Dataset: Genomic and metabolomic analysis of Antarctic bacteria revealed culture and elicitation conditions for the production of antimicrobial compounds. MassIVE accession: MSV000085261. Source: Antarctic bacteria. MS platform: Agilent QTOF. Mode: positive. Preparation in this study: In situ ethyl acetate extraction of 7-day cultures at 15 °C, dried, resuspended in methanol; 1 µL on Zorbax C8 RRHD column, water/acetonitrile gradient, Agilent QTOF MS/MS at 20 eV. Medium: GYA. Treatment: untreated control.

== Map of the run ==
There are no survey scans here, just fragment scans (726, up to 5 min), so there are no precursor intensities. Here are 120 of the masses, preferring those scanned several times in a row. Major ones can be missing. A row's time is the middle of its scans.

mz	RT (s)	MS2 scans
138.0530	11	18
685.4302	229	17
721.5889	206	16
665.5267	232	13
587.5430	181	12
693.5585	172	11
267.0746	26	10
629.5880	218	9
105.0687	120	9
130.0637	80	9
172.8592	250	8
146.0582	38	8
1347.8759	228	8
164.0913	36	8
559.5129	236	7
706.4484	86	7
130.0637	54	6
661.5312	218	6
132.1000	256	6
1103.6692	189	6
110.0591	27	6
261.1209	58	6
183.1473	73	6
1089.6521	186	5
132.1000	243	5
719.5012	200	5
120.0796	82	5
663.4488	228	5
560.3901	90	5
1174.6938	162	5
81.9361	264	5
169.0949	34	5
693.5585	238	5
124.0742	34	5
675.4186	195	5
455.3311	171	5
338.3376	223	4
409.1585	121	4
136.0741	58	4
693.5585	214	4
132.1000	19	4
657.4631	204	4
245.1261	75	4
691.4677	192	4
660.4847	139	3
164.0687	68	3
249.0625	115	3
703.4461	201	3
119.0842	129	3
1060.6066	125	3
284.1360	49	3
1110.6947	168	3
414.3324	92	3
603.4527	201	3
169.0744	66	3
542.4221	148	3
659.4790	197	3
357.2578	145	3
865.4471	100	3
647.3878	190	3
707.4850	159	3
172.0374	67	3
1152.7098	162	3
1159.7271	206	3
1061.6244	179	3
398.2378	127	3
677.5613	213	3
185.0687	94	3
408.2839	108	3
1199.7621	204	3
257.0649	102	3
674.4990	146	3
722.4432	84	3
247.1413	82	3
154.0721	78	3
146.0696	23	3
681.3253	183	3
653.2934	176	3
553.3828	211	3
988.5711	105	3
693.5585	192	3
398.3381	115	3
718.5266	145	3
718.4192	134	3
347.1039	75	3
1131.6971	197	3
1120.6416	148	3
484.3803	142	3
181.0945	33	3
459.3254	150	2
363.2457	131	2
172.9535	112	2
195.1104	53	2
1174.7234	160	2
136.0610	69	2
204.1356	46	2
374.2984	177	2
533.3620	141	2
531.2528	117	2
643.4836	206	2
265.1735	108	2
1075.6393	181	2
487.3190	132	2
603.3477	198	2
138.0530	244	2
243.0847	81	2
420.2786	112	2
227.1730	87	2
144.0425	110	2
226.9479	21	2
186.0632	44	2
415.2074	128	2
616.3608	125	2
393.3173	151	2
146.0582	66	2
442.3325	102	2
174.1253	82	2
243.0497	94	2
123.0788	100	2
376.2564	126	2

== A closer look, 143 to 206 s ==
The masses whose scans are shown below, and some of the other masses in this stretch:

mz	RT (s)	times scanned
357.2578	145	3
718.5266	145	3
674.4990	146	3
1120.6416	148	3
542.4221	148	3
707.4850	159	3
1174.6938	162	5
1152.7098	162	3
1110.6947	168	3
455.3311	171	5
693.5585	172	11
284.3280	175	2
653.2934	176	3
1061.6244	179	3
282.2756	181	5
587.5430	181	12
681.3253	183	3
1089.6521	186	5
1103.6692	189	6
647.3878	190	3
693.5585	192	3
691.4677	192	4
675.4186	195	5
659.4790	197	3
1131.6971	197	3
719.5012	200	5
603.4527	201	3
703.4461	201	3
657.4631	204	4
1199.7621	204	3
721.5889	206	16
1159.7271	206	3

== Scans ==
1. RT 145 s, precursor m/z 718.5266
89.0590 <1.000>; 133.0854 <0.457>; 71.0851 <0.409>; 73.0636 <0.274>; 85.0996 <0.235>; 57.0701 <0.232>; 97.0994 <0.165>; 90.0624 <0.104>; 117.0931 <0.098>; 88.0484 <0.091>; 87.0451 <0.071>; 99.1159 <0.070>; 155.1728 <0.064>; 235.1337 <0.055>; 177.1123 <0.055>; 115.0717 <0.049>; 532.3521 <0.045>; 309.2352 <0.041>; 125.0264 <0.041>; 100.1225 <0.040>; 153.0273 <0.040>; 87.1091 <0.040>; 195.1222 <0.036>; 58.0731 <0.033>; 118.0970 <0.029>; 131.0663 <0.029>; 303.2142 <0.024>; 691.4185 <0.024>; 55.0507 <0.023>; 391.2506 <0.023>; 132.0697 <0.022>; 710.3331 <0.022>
Likely formula C35H72O13 ([M+NH4]+, ion C35H76NO13+). Estimated probability 0.95.
Possible structures for C35H72O13 [M+NH4]+ (probability):
CCCCCCCCCCCOCCOCCOCCOCCOCCOCCOCCOCCOCCOCCOCCOCCO 0.48
other 0.52
Peak assignments:
m/z 57.0701 C4H9+
m/z 71.0851 C5H11+
m/z 73.0636 C4H9O+
m/z 85.0996 C6H13+
m/z 87.0451 C4H7O2+
m/z 89.0590 C4H9O2+
m/z 97.0994 C7H13+
m/z 99.1159 C7H15+
m/z 133.0854 C6H13O3+
m/z 177.1123 C8H17O4+
m/z 235.1337 C14H19O3+

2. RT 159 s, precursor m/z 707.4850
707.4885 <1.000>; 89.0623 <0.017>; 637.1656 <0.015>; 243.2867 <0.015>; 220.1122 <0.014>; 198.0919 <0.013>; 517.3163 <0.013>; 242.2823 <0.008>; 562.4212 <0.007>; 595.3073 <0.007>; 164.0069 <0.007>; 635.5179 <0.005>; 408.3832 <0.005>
Ion formula C35H72NaO12+; adduct and structure open. This ion alone may not settle the call.

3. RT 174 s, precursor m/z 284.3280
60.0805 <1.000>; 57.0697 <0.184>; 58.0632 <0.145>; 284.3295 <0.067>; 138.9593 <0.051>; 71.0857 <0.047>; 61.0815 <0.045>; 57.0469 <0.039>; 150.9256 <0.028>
Likely formula C19H42N ([M]+, ion C19H42N+). Estimated probability 0.99.
Possible structures for C19H42N [M]+ (probability):
cetrimonium, CCCCCCCCCCCCCCCC[N+](C)(C)C 0.17
other 0.83
Peak assignments:
m/z 57.0697 C4H9+
m/z 60.0805 C3H10N+
m/z 71.0857 C5H11+
m/z 284.3295 C19H42N+ (precursor)

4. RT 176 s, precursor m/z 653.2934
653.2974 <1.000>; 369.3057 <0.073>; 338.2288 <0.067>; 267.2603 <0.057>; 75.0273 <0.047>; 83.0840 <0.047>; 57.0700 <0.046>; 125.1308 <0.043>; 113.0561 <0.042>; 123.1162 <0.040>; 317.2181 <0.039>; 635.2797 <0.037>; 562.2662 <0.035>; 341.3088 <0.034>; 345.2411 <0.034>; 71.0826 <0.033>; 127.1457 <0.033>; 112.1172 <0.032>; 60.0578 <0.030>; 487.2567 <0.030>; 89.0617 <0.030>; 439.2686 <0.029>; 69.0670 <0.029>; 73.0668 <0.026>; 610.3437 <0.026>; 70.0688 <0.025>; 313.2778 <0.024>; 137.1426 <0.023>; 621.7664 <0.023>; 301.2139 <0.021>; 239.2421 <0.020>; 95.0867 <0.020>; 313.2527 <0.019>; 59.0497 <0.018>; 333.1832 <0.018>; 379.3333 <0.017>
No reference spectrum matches. No confident formula. Neutral losses: H2O to 635.2797. Low-mass fragments fit 125.1308 C9H17+, 95.0867 C7H11+, 83.0840 C6H11+, 59.0497 C3H7O+, 57.0700 C4H9+.

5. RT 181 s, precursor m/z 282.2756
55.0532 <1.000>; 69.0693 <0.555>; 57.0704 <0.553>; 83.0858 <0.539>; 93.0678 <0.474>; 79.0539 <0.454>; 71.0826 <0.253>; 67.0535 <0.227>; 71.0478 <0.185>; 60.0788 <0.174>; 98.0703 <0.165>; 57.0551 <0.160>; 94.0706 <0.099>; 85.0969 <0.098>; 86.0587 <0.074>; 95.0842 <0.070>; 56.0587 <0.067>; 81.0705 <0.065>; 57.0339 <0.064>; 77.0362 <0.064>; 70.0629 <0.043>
Ion formula C18H36NO+; adduct and structure open. Estimated probability 1.00. Class: Fatty Acyls.
Peak assignments:
m/z 55.0532 C4H7+
m/z 57.0339 C3H5O+
m/z 57.0704 C4H9+
m/z 67.0535 C5H7+
m/z 69.0693 C5H9+
m/z 71.0478 C4H7O+
m/z 79.0539 C6H7+
m/z 81.0705 C6H9+
m/z 83.0858 C6H11+
m/z 86.0587 C4H8NO+
m/z 95.0842 C7H11+

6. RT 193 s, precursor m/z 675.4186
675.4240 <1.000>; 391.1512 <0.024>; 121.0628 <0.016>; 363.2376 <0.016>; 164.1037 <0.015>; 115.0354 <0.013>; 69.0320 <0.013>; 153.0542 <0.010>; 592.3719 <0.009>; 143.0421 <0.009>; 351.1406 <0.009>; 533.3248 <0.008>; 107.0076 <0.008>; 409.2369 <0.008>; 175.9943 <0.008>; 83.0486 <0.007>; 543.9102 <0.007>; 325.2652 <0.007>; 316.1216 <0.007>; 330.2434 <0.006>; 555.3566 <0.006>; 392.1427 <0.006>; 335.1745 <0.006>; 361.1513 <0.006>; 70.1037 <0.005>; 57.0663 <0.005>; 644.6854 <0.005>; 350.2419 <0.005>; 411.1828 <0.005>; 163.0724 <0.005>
Likely formula C40H60O7 ([M+Na]+, ion C40H60NaO7+). This scan alone may not settle the call. Estimated probability 0.70.
Peak assignments:
m/z 83.0486 C5H7O+
m/z 115.0354 C3H8NaO3+
m/z 153.0542 C8H9O3+
m/z 163.0724 C8H12NaO2+
m/z 363.2376 C18H35O7+
m/z 391.1512 C22H24NaO5+
m/z 411.1828 C24H27O6+
m/z 675.4240 C40H60NaO7+ (precursor)

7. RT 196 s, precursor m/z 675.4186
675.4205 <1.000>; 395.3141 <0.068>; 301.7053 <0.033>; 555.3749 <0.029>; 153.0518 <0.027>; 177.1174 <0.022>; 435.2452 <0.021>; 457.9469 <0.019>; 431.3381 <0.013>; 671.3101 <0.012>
Likely formula C40H60O7 ([M+Na]+, ion C40H60NaO7+). This scan alone may not settle the call. Estimated probability 0.70.
Peak assignments:
m/z 153.0518 C6H10NaO3+
m/z 431.3381 C24H47O6+
m/z 435.2452 C26H36NaO4+
m/z 555.3749 C36H52NaO3+
m/z 675.4205 C40H60NaO7+ (precursor)

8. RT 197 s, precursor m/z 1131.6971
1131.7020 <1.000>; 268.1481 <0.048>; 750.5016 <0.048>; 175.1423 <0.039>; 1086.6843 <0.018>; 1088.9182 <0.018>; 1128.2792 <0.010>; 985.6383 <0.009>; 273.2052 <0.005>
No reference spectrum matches. No confident formula. Neutral losses: CH3NO to 1086.6843, C6H10O4 to 985.6383.

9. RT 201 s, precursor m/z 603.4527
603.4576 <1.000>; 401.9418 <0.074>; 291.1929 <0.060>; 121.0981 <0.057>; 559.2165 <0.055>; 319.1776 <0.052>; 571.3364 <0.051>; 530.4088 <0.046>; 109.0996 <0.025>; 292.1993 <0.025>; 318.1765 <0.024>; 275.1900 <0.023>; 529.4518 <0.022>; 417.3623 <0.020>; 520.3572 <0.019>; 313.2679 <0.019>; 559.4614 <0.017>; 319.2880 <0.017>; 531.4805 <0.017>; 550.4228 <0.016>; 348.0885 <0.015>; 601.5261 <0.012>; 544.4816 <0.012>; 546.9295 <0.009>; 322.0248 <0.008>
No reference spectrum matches. No confident formula. Neutral losses: CO2 to 559.4614, C2H2O3 to 529.4518.

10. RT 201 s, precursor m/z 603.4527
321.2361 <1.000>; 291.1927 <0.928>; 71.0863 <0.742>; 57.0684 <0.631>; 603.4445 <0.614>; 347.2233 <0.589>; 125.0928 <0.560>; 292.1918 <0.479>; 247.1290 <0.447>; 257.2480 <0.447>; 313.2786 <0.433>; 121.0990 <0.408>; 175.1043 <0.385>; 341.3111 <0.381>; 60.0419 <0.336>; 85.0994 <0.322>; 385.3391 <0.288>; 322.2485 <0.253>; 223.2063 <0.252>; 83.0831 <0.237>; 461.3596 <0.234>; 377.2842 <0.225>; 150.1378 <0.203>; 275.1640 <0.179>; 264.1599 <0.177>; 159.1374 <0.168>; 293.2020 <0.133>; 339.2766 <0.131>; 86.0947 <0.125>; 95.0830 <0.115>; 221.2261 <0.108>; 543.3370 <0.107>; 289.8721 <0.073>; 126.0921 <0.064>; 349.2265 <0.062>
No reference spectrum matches. No confident formula. Low-mass fragments fit 126.0921 C7H12NO+, 86.0947 C5H12N+, 85.0994 C6H13+, 71.0863 C5H11+, 57.0684 C4H9+.

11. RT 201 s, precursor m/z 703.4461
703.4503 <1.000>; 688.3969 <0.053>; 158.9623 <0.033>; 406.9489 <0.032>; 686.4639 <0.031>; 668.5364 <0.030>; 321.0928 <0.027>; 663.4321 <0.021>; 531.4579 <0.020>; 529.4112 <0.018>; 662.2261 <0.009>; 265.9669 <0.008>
Best ion formula, uncertain: C42H64NaO7+. This scan alone may not settle the call.

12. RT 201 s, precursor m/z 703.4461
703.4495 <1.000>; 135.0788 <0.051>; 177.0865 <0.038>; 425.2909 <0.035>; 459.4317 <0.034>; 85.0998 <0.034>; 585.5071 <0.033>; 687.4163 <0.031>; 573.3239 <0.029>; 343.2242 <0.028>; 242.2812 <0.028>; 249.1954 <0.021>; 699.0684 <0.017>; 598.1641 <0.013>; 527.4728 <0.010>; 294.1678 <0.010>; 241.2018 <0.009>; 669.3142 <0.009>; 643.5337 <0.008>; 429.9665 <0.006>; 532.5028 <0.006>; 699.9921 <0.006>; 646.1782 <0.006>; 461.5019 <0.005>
Best ion formula, uncertain: C42H64NaO7+. This scan alone may not settle the call.

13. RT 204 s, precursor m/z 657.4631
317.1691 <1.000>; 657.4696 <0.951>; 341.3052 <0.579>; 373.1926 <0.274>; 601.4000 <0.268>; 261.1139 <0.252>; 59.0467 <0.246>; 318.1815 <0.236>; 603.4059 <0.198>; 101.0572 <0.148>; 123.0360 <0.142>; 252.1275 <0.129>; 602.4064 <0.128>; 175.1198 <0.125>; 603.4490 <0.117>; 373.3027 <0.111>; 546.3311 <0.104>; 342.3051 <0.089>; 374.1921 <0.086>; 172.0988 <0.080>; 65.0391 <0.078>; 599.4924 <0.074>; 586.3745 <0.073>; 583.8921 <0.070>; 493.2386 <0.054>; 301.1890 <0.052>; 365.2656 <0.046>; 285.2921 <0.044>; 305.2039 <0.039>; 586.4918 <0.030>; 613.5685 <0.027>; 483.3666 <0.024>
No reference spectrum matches. No confident formula. Neutral losses: C4H8 to 601.4000. Low-mass fragments fit 65.0391 C5H5+.

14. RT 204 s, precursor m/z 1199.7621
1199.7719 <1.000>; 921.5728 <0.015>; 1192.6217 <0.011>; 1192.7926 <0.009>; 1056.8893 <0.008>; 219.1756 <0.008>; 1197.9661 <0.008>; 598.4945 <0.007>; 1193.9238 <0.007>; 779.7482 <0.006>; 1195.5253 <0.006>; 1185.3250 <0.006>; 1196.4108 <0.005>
Best ion formula, uncertain: C73H108NaO12+. This scan alone may not settle the call.

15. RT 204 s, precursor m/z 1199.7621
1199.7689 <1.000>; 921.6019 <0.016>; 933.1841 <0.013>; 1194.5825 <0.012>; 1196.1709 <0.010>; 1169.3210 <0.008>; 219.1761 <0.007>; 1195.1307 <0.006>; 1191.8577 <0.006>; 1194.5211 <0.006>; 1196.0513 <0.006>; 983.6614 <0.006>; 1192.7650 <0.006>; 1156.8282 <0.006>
Best ion formula, uncertain: C73H108NaO12+. This scan alone may not settle the call.

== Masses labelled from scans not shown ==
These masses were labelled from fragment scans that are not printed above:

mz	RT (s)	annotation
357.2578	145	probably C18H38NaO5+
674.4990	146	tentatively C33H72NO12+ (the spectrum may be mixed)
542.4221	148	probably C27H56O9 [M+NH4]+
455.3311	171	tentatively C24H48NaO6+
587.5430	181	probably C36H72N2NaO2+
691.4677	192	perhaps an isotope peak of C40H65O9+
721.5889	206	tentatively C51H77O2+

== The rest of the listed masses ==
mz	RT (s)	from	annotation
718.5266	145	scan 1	probably C35H72O13 [M+NH4]+
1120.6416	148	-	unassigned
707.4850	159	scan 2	probably C35H72NaO12+
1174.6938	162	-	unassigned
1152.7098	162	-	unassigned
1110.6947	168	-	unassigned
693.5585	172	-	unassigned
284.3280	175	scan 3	probably C19H42N [M]+
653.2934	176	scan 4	unassigned
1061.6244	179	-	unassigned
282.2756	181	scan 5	C18H36NO+
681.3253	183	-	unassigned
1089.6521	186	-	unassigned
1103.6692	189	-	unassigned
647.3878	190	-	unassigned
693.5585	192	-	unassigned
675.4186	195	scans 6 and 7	probably C40H60O7 [M+Na]+
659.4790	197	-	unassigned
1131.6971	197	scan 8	unassigned
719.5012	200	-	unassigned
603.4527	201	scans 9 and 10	unassigned
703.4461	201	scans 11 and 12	tentatively C42H64NaO7+
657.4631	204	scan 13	unassigned
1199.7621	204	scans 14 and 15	tentatively C73H108NaO12+
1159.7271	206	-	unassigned